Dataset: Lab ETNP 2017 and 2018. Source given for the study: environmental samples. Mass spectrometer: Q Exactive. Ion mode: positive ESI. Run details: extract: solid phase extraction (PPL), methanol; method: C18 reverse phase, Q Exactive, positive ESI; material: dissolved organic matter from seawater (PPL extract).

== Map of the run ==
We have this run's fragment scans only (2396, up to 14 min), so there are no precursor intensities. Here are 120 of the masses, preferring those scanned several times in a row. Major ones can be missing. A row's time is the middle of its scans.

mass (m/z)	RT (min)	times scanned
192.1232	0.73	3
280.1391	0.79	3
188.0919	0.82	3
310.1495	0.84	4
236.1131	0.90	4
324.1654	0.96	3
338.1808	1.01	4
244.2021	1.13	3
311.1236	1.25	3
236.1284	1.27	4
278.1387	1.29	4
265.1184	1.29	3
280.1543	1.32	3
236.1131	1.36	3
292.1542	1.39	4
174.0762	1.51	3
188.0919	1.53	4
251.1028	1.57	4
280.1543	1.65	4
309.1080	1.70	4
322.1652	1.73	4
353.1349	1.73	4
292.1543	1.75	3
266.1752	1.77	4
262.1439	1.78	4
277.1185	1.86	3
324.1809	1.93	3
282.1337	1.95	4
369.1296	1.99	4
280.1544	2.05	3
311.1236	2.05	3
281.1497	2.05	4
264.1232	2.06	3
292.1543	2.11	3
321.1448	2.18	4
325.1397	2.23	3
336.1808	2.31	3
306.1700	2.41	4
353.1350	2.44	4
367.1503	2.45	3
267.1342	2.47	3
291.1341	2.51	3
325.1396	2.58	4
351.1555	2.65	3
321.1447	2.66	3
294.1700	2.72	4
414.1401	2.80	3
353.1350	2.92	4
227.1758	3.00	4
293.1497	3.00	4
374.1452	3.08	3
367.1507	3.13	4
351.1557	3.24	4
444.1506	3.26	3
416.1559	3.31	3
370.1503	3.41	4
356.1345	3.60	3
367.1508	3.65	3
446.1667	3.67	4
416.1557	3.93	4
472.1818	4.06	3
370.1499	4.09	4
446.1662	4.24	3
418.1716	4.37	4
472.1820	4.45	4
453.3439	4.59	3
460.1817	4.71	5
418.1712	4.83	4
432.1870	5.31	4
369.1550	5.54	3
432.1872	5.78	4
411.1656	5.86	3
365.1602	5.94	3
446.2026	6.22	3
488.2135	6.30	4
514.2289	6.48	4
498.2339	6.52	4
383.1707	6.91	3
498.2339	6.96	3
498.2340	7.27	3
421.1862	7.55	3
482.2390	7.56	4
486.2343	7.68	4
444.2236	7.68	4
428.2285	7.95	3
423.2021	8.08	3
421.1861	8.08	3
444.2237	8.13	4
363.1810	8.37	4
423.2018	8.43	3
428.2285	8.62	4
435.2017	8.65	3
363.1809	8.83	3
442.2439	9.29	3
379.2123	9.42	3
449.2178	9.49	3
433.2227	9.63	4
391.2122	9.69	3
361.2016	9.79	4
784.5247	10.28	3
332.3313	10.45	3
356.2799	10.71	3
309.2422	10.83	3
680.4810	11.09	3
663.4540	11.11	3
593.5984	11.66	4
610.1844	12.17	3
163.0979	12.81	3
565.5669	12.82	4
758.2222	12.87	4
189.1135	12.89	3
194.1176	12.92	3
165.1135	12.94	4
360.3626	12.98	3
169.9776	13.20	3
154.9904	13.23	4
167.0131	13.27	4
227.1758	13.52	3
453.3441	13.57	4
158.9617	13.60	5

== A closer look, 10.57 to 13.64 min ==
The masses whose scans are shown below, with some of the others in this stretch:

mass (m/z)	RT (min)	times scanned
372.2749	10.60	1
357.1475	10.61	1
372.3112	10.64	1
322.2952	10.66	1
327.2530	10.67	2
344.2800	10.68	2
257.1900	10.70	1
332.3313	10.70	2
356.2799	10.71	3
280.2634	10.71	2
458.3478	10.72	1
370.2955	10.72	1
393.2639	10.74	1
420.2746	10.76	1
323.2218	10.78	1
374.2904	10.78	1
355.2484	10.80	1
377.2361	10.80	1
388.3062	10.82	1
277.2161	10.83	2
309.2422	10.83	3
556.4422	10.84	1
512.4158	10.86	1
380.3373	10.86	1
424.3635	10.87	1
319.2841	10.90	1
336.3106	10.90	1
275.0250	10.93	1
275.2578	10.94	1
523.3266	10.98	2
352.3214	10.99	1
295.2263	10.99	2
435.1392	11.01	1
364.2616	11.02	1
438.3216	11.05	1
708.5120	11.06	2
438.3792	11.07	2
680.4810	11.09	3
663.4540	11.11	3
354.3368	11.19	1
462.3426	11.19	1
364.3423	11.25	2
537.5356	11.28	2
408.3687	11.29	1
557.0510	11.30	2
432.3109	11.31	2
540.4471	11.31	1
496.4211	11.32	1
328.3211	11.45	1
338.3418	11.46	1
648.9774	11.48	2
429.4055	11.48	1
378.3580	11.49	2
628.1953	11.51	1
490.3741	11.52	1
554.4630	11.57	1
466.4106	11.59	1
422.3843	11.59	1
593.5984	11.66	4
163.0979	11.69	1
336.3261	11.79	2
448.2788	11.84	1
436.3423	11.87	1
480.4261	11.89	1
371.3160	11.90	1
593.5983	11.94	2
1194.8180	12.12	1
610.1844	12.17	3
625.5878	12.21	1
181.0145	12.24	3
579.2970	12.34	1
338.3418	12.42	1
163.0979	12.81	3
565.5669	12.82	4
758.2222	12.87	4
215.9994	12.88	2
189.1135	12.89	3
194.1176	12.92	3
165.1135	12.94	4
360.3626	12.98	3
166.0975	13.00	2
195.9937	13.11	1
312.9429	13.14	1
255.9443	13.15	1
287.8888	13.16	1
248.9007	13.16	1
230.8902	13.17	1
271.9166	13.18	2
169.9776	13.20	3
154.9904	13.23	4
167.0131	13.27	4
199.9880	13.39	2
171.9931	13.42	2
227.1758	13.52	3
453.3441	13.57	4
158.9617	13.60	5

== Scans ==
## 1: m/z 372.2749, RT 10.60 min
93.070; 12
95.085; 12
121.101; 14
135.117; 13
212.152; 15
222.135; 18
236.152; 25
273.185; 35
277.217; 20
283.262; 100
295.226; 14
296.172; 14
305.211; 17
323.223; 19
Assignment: Likely formula C20H34O5 ([M+NH4]+, ion C20H38NO5+). Confidence 0.94.
Annotated peaks: 323.223 C19H31O4+; 305.211 C19H29O3+; 295.226 C18H31O3+ (loss of C2H7NO2); 283.262 C18H35O2+ (loss of C2H3NO3); 277.217 C18H29O2+; 273.185 C18H25O2+; 135.117 C10H15+; 121.101 C9H13+; 95.085 C7H11+; 93.070 C7H9+

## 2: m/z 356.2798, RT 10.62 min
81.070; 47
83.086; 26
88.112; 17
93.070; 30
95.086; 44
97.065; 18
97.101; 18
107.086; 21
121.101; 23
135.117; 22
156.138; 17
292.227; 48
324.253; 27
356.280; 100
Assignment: The ion is C20H38NO4+. Confidence 1.00.
Annotated peaks: 356.280 C20H38NO4+ (precursor); 324.253 C19H34NO3+ (loss of CH4O); 292.227 C18H30NO2+; 156.138 C9H18NO+; 135.117 C10H15+; 121.101 C9H13+; 107.086 C8H11+; 97.101 C7H13+; 97.065 C6H9O+; 95.086 C7H11+; 93.070 C7H9+; 88.112 C5H14N+; 83.086 C6H11+; 81.070 C6H9+

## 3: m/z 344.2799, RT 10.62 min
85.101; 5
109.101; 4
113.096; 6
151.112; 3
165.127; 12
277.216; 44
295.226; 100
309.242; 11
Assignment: The ion is C19H38NO4+. Confidence 1.00.
Annotated peaks: 309.242 C19H33O3+ (loss of H2O + NH3); 295.226 C18H31O3+; 277.216 C18H29O2+; 165.127 C11H17O+; 113.096 C7H13O+; 85.101 C6H13+

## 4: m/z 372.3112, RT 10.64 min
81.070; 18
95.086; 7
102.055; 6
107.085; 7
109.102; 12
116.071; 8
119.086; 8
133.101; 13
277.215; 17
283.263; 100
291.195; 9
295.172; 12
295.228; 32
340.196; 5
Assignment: The ion is C21H42NO4+. Confidence 0.94.
Annotated peaks: 295.228 C18H31O3+; 283.263 C18H35O2+ (loss of C3H7NO2); 277.215 C18H29O2+; 133.101 C10H13+; 119.086 C9H11+; 116.071 C5H10NO2+; 109.102 C8H13+; 107.085 C8H11+; 102.055 C4H8NO2+; 95.086 C7H11+; 81.070 C6H9+

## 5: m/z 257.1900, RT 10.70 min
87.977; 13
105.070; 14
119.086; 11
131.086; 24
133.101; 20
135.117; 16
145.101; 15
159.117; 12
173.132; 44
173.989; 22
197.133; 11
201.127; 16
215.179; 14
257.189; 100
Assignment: The ion is C18H25O+. Confidence 1.00.
Annotated peaks: 257.189 C18H25O+ (precursor); 215.179 C16H23+ (loss of C2H2O); 201.127 C14H17O+ (loss of C4H8); 197.133 C15H17+ (loss of C3H8O); 173.132 C13H17+ (loss of C5H8O); 159.117 C12H15+ (loss of C6H10O); 145.101 C11H13+; 135.117 C10H15+; 133.101 C10H13+; 131.086 C10H11+; 119.086 C9H11+; 105.070 C8H9+

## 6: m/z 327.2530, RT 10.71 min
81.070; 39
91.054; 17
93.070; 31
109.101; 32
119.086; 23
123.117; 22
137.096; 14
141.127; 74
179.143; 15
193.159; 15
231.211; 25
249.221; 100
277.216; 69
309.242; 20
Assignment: Likely formula C19H34O4 ([M+H]+, ion C19H35O4+). Confidence 0.99.
Annotated peaks: 309.242 C19H33O3+ (loss of H2O); 277.216 C18H29O2+; 249.221 C17H29O+ (loss of C2H6O3); 231.211 C17H27+; 193.159 C13H21O+; 179.143 C12H19O+; 141.127 C9H17O+; 137.096 C9H13O+; 123.117 C9H15+; 119.086 C9H11+; 109.101 C8H13+; 93.070 C7H9+; 91.054 C7H7+; 81.070 C6H9+

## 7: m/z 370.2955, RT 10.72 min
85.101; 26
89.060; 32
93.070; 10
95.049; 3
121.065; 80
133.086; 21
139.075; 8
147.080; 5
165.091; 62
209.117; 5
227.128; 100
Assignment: Likely formula C21H36O4 ([M+NH4]+, ion C21H40NO4+). Confidence 0.99.
Ranked candidates for C21H36O4 [M+NH4]+: CCCCCCC(C)(C)c1ccc(OCCOCCOCCO)cc1 29%; something else 71%
Annotated peaks: 227.128 C12H19O4+; 165.091 C10H13O2+; 147.080 C10H11O+; 139.075 C8H11O2+; 121.065 C8H9O+; 93.070 C7H9+; 85.101 C6H13+

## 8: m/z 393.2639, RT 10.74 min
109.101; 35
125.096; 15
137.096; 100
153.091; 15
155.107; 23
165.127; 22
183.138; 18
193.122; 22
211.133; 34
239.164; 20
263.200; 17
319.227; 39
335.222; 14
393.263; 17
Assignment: The ion is C23H37O5+. Confidence 1.00.
Annotated peaks: 393.263 C23H37O5+ (precursor); 335.222 C20H31O4+ (loss of C3H6O); 319.227 C20H31O3+ (loss of C3H6O2); 263.200 C17H27O2+; 239.164 C14H23O3+; 211.133 C12H19O3+; 193.122 C12H17O2+; 183.138 C11H19O2+; 165.127 C11H17O+; 155.107 C9H15O2+; 153.091 C9H13O2+; 137.096 C9H13O+; 125.096 C8H13O+; 109.101 C8H13+

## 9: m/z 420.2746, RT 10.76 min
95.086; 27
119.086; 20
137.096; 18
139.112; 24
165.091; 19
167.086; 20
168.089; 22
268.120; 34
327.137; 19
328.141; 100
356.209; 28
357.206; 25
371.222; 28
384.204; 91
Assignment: Ion formula probably C24H38NO5+. Confidence 0.54.
Annotated peaks: 371.222 C23H31O4+; 357.206 C22H29O4+; 167.086 C13H11+; 165.091 C10H13O2+; 139.112 C9H15O+; 137.096 C9H13O+; 119.086 C9H11+; 95.086 C7H11+

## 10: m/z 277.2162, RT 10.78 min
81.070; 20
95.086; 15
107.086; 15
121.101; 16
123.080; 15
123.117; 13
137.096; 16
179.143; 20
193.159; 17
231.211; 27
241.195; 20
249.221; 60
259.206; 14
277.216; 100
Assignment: The ion is C18H29O2+. Confidence 1.00.
Annotated peaks: 277.216 C18H29O2+ (precursor); 259.206 C18H27O+ (loss of H2O); 249.221 C17H29O+ (loss of CO); 241.195 C18H25+ (loss of 2 H2O); 231.211 C17H27+ (loss of CH2O2); 193.159 C13H21O+ (loss of C5H8O); 179.143 C12H19O+ (loss of C6H10O); 137.096 C9H13O+; 123.117 C9H15+; 123.080 C8H11O+; 121.101 C9H13+; 107.086 C8H11+; 95.086 C7H11+; 81.070 C6H9+

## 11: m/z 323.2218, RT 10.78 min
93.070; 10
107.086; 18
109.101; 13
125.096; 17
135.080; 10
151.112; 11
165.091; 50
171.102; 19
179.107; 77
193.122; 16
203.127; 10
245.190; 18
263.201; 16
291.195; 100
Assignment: The ion is C19H31O4+. Confidence 1.00.
Annotated peaks: 291.195 C18H27O3+ (loss of CH4O); 263.201 C17H27O2+ (loss of C2H4O2); 245.190 C17H25O+ (loss of C2H6O3); 203.127 C10H19O4+; 193.122 C12H17O2+; 179.107 C11H15O2+; 171.102 C9H15O3+; 165.091 C10H13O2+; 151.112 C10H15O+; 135.080 C9H11O+; 125.096 C8H13O+; 109.101 C8H13+; 107.086 C8H11+; 93.070 C7H9+

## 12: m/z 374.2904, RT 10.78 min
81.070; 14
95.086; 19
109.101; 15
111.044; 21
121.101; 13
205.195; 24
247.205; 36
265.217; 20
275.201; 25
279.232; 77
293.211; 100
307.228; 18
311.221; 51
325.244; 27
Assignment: Likely formula C20H36O5 ([M+NH4]+, ion C20H40NO5+). Confidence 0.94.
Annotated peaks: 311.221 C18H31O4+; 307.228 C19H31O3+; 293.211 C18H29O3+; 279.232 C18H31O2+; 275.201 C18H27O2+; 265.217 C17H29O2+; 247.205 C17H27O+; 205.195 C15H25+; 121.101 C9H13+; 111.044 C6H7O2+; 109.101 C8H13+; 95.086 C7H11+; 81.070 C6H9+

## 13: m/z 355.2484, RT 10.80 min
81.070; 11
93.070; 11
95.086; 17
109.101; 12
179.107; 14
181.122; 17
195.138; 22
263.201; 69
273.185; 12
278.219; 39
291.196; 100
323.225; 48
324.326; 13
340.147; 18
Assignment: Likely formula C20H34O5 ([M+H]+, ion C20H35O5+). Confidence 0.91.
Annotated peaks: 291.196 C18H27O3+; 273.185 C18H25O2+; 263.201 C17H27O2+ (loss of C3H8O3); 195.138 C12H19O2+; 181.122 C11H17O2+; 179.107 C11H15O2+; 109.101 C8H13+; 95.086 C7H11+; 93.070 C7H9+; 81.070 C6H9+

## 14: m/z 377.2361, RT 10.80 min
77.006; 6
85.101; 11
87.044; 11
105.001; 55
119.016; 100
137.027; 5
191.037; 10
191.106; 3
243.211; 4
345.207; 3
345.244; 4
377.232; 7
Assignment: Likely formula C19H36O5S ([M+H]+, ion C19H37O5S+). Confidence 0.90. Likely class: Carboxylic acids and derivatives.
Annotated peaks: 377.232 C19H37O5S+ (precursor); 191.037 C7H11O4S+; 137.027 C4H9O3S+; 119.016 C4H7O2S+; 105.001 C3H5O2S+; 87.044 C4H7O2+; 85.101 C6H13+; 77.006 C2H5OS+

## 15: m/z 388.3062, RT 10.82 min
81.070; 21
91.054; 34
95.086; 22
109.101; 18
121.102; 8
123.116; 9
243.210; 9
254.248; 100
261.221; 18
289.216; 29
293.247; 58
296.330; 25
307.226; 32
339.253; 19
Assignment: The ion is C21H42NO5+. Confidence 0.99.
Annotated peaks: 339.253 C20H35O4+; 307.226 C19H31O3+; 293.247 C19H33O2+; 289.216 C19H29O2+; 261.221 C18H29O+; 254.248 C16H32NO+; 243.210 C18H27+; 123.116 C9H15+; 121.102 C9H13+; 109.101 C8H13+; 95.086 C7H11+; 91.054 C7H7+; 81.070 C6H9+

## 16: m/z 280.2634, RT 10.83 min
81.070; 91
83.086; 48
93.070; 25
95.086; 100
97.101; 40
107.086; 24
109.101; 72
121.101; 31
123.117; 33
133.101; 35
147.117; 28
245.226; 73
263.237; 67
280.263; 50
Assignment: The ion is C18H34NO+. Confidence 0.99.
Annotated peaks: 280.263 C18H34NO+ (precursor); 263.237 C18H31O+ (loss of NH3); 245.226 C18H29+ (loss of H2O + NH3); 147.117 C11H15+; 133.101 C10H13+; 123.117 C9H15+; 121.101 C9H13+; 109.101 C8H13+; 107.086 C8H11+; 97.101 C7H13+; 95.086 C7H11+; 93.070 C7H9+; 83.086 C6H11+; 81.070 C6H9+

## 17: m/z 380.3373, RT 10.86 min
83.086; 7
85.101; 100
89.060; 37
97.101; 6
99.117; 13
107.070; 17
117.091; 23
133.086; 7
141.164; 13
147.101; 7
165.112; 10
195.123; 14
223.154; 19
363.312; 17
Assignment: Likely formula C20H42O5 ([M+NH4]+, ion C20H46NO5+). Confidence 0.98.
Annotated peaks: 363.312 C20H43O5+ (loss of NH3); 223.154 C10H23O5+; 195.123 C8H19O5+; 165.112 C7H17O4+; 147.101 C7H15O3+; 141.164 C10H21+; 117.091 C6H13O2+; 107.070 C4H11O3+; 99.117 C7H15+; 97.101 C7H13+; 85.101 C6H13+; 83.086 C6H11+

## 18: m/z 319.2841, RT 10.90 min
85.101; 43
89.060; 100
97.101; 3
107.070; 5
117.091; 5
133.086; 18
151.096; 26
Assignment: The ion is C18H39O4+. Confidence 1.00.
Annotated peaks: 151.096 C6H15O4+; 117.091 C6H13O2+; 107.070 C4H11O3+; 85.101 C6H13+

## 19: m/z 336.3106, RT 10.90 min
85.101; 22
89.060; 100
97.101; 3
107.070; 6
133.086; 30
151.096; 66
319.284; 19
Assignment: [M+NH4]+ of C18H38O4; probably Triethylene Glycol Monododecyl Ether, CCCCCCCCCCCCOCCOCCOCCO or a near isomer. Confidence 0.72.
Annotated peaks: 319.284 C18H39O4+ (loss of NH3); 151.096 C6H15O4+; 107.070 C4H11O3+; 85.101 C6H13+

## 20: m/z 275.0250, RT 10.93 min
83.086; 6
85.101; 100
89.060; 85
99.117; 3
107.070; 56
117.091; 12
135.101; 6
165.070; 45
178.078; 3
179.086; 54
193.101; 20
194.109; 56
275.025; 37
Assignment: Ion formula probably C15H14Br+. What was isolated is the M+2 isotope of that ion.

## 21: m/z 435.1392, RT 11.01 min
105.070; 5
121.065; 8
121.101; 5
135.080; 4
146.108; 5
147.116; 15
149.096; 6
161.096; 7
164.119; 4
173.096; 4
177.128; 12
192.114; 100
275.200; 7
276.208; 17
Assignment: Tentative formulas, best first: C20H28BrN4O2+ 0.12. By mass alone: 149.096 C10H13O+, 147.116 C11H15+, 121.101 C9H13+, 105.070 C8H9+.

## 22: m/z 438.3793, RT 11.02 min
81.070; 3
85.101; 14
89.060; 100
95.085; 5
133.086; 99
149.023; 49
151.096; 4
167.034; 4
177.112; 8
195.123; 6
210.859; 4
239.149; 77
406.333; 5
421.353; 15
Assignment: Likely formula C23H48O6 ([M+NH4]+, ion C23H52NO6+). Confidence 0.97. Likely class: Organooxygen compounds.
Ranked candidates for C23H48O6 [M+NH4]+: 2-[2-[2-[2-(2-tridecoxyethoxy)ethoxy]ethoxy]ethoxy]ethanol, CCCCCCCCCCCCCOCCOCCOCCOCCOCCO 27%; something else 73%
Annotated peaks: 421.353 C23H49O6+ (loss of NH3); 239.149 C10H23O6+; 195.123 C8H19O5+; 95.085 C7H11+; 85.101 C6H13+

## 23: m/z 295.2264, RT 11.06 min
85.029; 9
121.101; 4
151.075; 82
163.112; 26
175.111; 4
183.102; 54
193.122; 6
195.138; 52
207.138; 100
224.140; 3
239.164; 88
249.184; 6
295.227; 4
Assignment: The ion is C18H31O3+. Confidence 0.93.
Annotated peaks: 295.227 C18H31O3+ (precursor); 249.184 C16H25O2+ (loss of C2H6O); 239.164 C14H23O3+ (loss of C4H8); 207.138 C13H19O2+ (loss of C5H12O); 195.138 C12H19O2+; 193.122 C12H17O2+; 183.102 C10H15O3+; 163.112 C11H15O+; 151.075 C9H11O2+; 121.101 C9H13+; 85.029 C4H5O2+

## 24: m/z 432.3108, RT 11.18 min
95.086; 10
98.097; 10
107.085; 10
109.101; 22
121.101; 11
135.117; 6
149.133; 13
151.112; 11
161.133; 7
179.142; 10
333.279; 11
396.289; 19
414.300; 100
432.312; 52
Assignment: The ion is C26H42NO4+. Confidence 1.00.
Annotated peaks: 432.312 C26H42NO4+ (precursor); 414.300 C26H40NO3+ (loss of H2O); 396.289 C26H38NO2+ (loss of 2 H2O); 333.279 C22H37O2+ (loss of C4H5NO2); 179.142 C12H19O+; 161.133 C12H17+; 151.112 C10H15O+; 149.133 C11H17+; 135.117 C10H15+; 121.101 C9H13+; 109.101 C8H13+; 107.085 C8H11+; 98.097 C6H12N+; 95.086 C7H11+

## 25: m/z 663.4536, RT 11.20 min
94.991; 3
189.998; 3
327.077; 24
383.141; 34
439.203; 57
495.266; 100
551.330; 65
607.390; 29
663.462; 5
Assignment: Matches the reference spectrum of Tris(2,4-di-tert-butylphenyl)phosphate. Formula C42H63O4P, ion [M+H]+, structure CC(C)(C)c1ccc(OP(=O)(Oc2ccc(C(C)(C)C)cc2C(C)(C)C)Oc2ccc(C(C)(C)C)cc2C(C)(C)C)c(C(C)(C)C)c1.
Annotated peaks: 663.462 C42H64O4P+ (precursor); 607.390 C38H56O4P+ (loss of C4H8); 551.330 C34H48O4P+; 495.266 C30H40O4P+; 439.203 C26H32O4P+; 383.141 C22H24O4P+

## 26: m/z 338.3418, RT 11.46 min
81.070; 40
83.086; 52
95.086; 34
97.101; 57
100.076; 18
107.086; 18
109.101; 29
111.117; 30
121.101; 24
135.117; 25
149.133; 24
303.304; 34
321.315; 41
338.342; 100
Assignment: The ion is C22H44NO+. Confidence 1.00. Likely class: Fatty Acyls.
Annotated peaks: 338.342 C22H44NO+ (precursor); 321.315 C22H41O+ (loss of NH3); 303.304 C22H39+ (loss of H2O + NH3); 149.133 C11H17+; 135.117 C10H15+; 121.101 C9H13+; 111.117 C8H15+; 109.101 C8H13+; 107.086 C8H11+; 100.076 C5H10NO+; 97.101 C7H13+; 95.086 C7H11+; 83.086 C6H11+; 81.070 C6H9+

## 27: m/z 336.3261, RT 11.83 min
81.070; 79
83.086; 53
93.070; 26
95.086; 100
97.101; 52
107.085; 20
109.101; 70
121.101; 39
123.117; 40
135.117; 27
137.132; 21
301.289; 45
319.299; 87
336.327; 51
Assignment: The ion is C22H42NO+. Confidence 0.99.
Annotated peaks: 336.327 C22H42NO+ (precursor); 319.299 C22H39O+ (loss of NH3); 301.289 C22H37+ (loss of H2O + NH3); 137.132 C10H17+; 135.117 C10H15+; 123.117 C9H15+; 121.101 C9H13+; 109.101 C8H13+; 107.085 C8H11+; 97.101 C7H13+; 95.086 C7H11+; 93.070 C7H9+; 83.086 C6H11+; 81.070 C6H9+

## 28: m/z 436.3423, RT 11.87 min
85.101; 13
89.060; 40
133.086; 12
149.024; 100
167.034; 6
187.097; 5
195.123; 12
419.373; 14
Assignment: Ion formula probably C26H46NO4+. Confidence 0.83.
Ranked candidates for C26H42O4 [M+NH4]+: Octyl decyl phthalate, CCCCCCCCCCOC(=O)c1ccccc1C(=O)OCCCCCCCC 10%; Dinonyl phthalate, CCCCCCCCCOC(=O)c1ccccc1C(=O)OCCCCCCCCC 3%; something else 87%
Annotated peaks: 187.097 C9H15O4+; 167.034 C8H7O4+; 149.024 C8H5O3+; 85.101 C6H13+

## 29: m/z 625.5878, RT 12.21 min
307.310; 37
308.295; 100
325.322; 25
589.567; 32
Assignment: [M+H]+ of C38H76N2O4; a weak lead is CCCCCCC(O)CCCCCCCCCCC(=O)NCCNC(=O)CCCCCCCCCCC(O)CCCCCC or something close to it. Confidence 0.55.
Annotated peaks: 589.567 C38H73N2O2+ (loss of 2 H2O); 325.322 C20H41N2O+; 308.295 C20H38NO+; 307.310 C20H39N2+

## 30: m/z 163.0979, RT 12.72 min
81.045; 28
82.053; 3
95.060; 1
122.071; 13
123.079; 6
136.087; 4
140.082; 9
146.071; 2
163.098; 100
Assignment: The ion is C8H11N4+. Confidence 1.00.
Annotated peaks: 163.098 C8H11N4+ (precursor); 146.071 C8H8N3+ (loss of NH3); 136.087 C7H10N3+ (loss of HCN); 123.079 C6H9N3+•; 122.071 C6H8N3+ (loss of C2H3N); 95.060 C5H7N2+ (loss of C3H4N2); 81.045 C4H5N2+ (loss of C4H6N2)

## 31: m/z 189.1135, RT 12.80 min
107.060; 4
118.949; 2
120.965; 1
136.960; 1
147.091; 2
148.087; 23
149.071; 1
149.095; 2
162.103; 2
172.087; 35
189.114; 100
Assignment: The ion is C10H13N4+. Confidence 1.00.
Annotated peaks: 189.114 C10H13N4+ (precursor); 172.087 C10H10N3+ (loss of NH3); 162.103 C9H12N3+ (loss of HCN); 148.087 C8H10N3+ (loss of C2H3N); 147.091 C9H11N2+ (loss of CH2N2); 107.060 C6H7N2+ (loss of C4H6N2)

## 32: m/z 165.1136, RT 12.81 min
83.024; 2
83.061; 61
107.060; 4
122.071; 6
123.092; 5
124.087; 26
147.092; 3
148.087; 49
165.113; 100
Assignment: The ion is C8H13N4+. Confidence 1.00.
Annotated peaks: 165.113 C8H13N4+ (precursor); 148.087 C8H10N3+ (loss of NH3); 124.087 C6H10N3+ (loss of C2H3N); 123.092 C7H11N2+ (loss of CH2N2); 122.071 C6H8N3+ (loss of C2H5N); 107.060 C6H7N2+ (loss of C2H6N2); 83.061 C4H7N2+ (loss of C4H6N2)

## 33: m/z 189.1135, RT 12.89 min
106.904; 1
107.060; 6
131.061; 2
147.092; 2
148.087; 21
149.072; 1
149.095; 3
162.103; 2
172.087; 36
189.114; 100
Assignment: The ion is C10H13N4+. Confidence 1.00.
Annotated peaks: 189.114 C10H13N4+ (precursor); 172.087 C10H10N3+ (loss of NH3); 162.103 C9H12N3+ (loss of HCN); 148.087 C8H10N3+ (loss of C2H3N); 147.092 C9H11N2+ (loss of CH2N2); 131.061 C8H7N2+ (loss of C2H6N2); 107.060 C6H7N2+ (loss of C4H6N2)

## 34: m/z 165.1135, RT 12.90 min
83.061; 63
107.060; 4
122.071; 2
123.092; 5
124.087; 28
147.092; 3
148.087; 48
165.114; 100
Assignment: The ion is C8H13N4+. Confidence 1.00.
Annotated peaks: 165.114 C8H13N4+ (precursor); 148.087 C8H10N3+ (loss of NH3); 124.087 C6H10N3+ (loss of C2H3N); 123.092 C7H11N2+ (loss of CH2N2); 107.060 C6H7N2+ (loss of C2H6N2); 83.061 C4H7N2+ (loss of C4H6N2)

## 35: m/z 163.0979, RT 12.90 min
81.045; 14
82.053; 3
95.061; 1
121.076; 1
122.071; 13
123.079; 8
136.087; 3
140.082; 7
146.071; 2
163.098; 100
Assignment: The ion is C8H11N4+. Confidence 1.00.
Annotated peaks: 163.098 C8H11N4+ (precursor); 146.071 C8H8N3+ (loss of NH3); 136.087 C7H10N3+ (loss of HCN); 123.079 C6H9N3+•; 122.071 C6H8N3+ (loss of C2H3N); 121.076 C7H9N2+ (loss of CH2N2); 95.061 C5H7N2+ (loss of C3H4N2); 81.045 C4H5N2+ (loss of C4H6N2)

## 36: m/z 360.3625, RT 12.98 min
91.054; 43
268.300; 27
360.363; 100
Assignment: The ion is C25H46N+. Confidence 1.00.
Annotated peaks: 360.363 C25H46N+ (precursor); 268.300 C18H38N+ (loss of C7H8); 91.054 C7H7+

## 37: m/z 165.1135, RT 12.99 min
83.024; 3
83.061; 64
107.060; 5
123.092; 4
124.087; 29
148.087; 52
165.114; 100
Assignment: The ion is C8H13N4+. Confidence 1.00.
Annotated peaks: 165.114 C8H13N4+ (precursor); 148.087 C8H10N3+ (loss of NH3); 124.087 C6H10N3+ (loss of C2H3N); 123.092 C7H11N2+ (loss of CH2N2); 107.060 C6H7N2+ (loss of C2H6N2); 83.061 C4H7N2+ (loss of C4H6N2)

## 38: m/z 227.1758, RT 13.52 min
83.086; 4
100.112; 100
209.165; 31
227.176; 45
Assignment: The ion is C12H23N2O2+. Confidence 1.00.
Annotated peaks: 227.176 C12H23N2O2+ (precursor); 209.165 C12H21N2O+ (loss of H2O); 100.112 C6H14N+; 83.086 C6H11+

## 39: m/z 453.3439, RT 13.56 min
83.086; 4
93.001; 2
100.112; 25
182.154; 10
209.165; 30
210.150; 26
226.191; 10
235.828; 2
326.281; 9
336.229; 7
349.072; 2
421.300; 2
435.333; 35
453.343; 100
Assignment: The ion is C24H45N4O4+. Confidence 1.00. Likely class: Lactams.
Annotated peaks: 453.343 C24H45N4O4+ (precursor); 435.333 C24H43N4O3+ (loss of H2O); 336.229 C18H30N3O3+; 326.281 C18H36N3O2+; 226.191 C12H24N3O+; 210.150 C12H20NO2+; 209.165 C12H21N2O+; 182.154 C11H20NO+; 100.112 C6H14N+; 83.086 C6H11+

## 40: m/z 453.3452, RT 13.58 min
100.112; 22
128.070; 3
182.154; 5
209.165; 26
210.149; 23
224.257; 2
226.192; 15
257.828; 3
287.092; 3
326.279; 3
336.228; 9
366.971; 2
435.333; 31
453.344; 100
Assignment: The ion is C24H45N4O4+. Confidence 1.00. Likely class: Lactams.
Annotated peaks: 453.344 C24H45N4O4+ (precursor); 435.333 C24H43N4O3+ (loss of H2O); 336.228 C18H30N3O3+; 326.279 C18H36N3O2+; 226.192 C12H24N3O+; 210.149 C12H20NO2+; 209.165 C12H21N2O+; 182.154 C11H20NO+; 128.070 C6H10NO2+; 100.112 C6H14N+

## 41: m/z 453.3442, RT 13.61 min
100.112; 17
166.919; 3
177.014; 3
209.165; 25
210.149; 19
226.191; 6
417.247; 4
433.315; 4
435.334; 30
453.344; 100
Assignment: The ion is C24H45N4O4+. Confidence 1.00.
Annotated peaks: 453.344 C24H45N4O4+ (precursor); 435.334 C24H43N4O3+ (loss of H2O); 226.191 C12H24N3O+; 210.149 C12H20NO2+; 209.165 C12H21N2O+; 100.112 C6H14N+

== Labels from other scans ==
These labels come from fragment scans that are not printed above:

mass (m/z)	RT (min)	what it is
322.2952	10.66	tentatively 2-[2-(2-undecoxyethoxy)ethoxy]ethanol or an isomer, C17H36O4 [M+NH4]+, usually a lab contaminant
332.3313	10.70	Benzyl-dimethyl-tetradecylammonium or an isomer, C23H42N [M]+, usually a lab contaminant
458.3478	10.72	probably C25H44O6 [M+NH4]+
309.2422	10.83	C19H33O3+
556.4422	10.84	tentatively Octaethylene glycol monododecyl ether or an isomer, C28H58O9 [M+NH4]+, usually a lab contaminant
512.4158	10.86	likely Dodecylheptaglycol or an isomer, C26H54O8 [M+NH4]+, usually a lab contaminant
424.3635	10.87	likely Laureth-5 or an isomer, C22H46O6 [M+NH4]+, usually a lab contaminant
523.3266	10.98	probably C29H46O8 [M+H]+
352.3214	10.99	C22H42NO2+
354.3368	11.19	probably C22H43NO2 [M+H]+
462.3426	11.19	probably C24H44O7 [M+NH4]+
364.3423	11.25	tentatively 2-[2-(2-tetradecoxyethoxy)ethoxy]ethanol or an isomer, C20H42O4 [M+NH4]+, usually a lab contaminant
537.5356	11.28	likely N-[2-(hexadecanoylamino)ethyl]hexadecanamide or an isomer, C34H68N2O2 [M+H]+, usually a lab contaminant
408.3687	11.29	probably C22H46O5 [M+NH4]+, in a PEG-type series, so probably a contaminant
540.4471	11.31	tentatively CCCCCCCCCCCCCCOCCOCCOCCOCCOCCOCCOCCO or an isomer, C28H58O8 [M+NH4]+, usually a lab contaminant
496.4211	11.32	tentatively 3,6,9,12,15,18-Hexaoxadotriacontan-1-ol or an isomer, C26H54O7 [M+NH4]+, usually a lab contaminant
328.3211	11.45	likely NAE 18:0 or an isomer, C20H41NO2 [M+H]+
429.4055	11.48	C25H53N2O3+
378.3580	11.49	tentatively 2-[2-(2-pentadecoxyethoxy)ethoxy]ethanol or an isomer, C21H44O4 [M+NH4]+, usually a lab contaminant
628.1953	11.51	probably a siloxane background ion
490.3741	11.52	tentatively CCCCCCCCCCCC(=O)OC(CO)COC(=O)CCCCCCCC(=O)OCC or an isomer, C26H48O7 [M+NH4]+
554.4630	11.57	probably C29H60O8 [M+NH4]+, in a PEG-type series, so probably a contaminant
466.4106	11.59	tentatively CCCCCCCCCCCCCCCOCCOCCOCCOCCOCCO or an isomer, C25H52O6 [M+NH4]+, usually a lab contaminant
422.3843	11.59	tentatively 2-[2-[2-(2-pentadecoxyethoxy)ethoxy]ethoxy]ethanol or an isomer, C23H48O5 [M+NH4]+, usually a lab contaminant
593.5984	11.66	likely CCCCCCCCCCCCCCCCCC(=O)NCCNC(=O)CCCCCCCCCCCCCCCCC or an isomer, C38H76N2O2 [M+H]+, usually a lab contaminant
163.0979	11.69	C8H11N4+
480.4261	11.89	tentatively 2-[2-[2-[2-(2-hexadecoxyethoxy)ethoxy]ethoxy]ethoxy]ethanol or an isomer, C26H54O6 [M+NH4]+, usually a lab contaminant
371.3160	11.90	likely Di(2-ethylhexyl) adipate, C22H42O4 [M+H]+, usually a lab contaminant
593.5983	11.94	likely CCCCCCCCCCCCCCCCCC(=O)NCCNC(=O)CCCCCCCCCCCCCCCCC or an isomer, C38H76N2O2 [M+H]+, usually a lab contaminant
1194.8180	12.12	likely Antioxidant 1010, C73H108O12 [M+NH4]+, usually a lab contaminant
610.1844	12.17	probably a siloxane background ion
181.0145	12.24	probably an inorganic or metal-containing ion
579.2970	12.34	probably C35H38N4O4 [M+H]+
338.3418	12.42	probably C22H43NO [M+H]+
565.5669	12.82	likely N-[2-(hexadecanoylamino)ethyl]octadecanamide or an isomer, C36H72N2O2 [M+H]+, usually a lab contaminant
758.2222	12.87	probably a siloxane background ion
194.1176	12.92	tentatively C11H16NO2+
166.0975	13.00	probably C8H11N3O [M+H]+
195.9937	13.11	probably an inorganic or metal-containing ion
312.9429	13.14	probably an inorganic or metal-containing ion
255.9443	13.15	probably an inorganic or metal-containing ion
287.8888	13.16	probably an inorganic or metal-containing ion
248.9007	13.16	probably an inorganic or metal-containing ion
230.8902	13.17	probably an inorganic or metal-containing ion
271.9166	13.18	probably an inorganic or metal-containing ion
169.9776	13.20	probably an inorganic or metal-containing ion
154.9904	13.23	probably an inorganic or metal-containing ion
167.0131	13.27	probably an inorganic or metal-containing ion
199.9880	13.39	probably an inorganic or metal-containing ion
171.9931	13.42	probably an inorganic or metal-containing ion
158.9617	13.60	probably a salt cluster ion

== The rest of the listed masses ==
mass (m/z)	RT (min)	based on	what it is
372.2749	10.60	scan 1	probably C20H34O5 [M+NH4]+
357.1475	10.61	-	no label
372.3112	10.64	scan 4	C21H42NO4+
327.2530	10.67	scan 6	probably C19H34O4 [M+H]+
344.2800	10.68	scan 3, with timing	probably [M+NH4]+ of the molecule that gives 327.2530 (C19H34O4)
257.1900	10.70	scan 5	C18H25O+
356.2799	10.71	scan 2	C20H38NO4+
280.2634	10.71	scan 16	C18H34NO+
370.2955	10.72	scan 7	probably C21H36O4 [M+NH4]+
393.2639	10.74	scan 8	C23H37O5+
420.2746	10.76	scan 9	tentatively C24H38NO5+
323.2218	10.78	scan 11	C19H31O4+
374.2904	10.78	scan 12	probably C20H36O5 [M+NH4]+
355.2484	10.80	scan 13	probably C20H34O5 [M+H]+
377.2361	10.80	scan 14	probably C19H36O5S [M+H]+
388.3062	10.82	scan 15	C21H42NO5+
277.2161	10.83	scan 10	C18H29O2+
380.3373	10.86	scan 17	probably C20H42O5 [M+NH4]+, in a PEG-type series, so probably a contaminant
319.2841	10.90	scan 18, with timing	probably [M+H]+ of the molecule that gives 336.3106 (likely Triethylene Glycol Monododecyl Ether or an isomer), usually a lab contaminant
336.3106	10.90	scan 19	likely Triethylene Glycol Monododecyl Ether or an isomer, C18H38O4 [M+NH4]+, usually a lab contaminant
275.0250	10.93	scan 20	perhaps an isotope peak of C15H14Br+
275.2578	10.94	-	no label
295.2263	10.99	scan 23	C18H31O3+
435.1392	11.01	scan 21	no label
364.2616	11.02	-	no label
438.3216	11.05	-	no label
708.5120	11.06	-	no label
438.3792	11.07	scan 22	probably C23H48O6 [M+NH4]+, in a PEG-type series, so probably a contaminant
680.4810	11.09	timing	probably [M+NH4]+ of the molecule that gives 663.4540 (putatively Tris(2,4-di-tert-butylphenyl)phosphate), usually a lab contaminant
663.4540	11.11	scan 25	putatively Tris(2,4-di-tert-butylphenyl)phosphate, C42H63O4P [M+H]+, usually a lab contaminant
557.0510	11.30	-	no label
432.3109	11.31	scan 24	C26H42NO4+
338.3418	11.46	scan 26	C22H44NO+
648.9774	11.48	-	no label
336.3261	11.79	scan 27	C22H42NO+
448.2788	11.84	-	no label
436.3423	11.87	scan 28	tentatively C26H46NO4+
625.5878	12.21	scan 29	tentatively CCCCCCC(O)CCCCCCCCCCC(=O)NCCNC(=O)CCCCCCCCCCC(O)CCCCCC or an isomer, C38H76N2O4 [M+H]+, usually a lab contaminant
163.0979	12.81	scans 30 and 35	C8H11N4+
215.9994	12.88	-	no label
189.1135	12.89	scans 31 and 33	C10H13N4+
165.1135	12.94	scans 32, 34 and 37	C8H13N4+
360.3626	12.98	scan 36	C25H46N+
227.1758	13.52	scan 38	C12H23N2O2+
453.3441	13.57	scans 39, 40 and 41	C24H45N4O4+

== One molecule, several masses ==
- At 10.67 min, 2 masses probably come from one molecule, C19H34O4: 327.2530 [M+H]+ and 344.2800 [M+NH4]+.
- At 10.90 min, 2 masses probably come from one molecule, likely Triethylene Glycol Monododecyl Ether or an isomer (C18H38O4), usually a lab contaminant: 336.3106 [M+NH4]+ and 319.2841 [M+H]+.
- At 11.11 min, 2 masses probably come from one molecule, putatively Tris(2,4-di-tert-butylphenyl)phosphate (C42H63O4P), usually a lab contaminant: 663.4540 [M+H]+ and 680.4810 [M+NH4]+.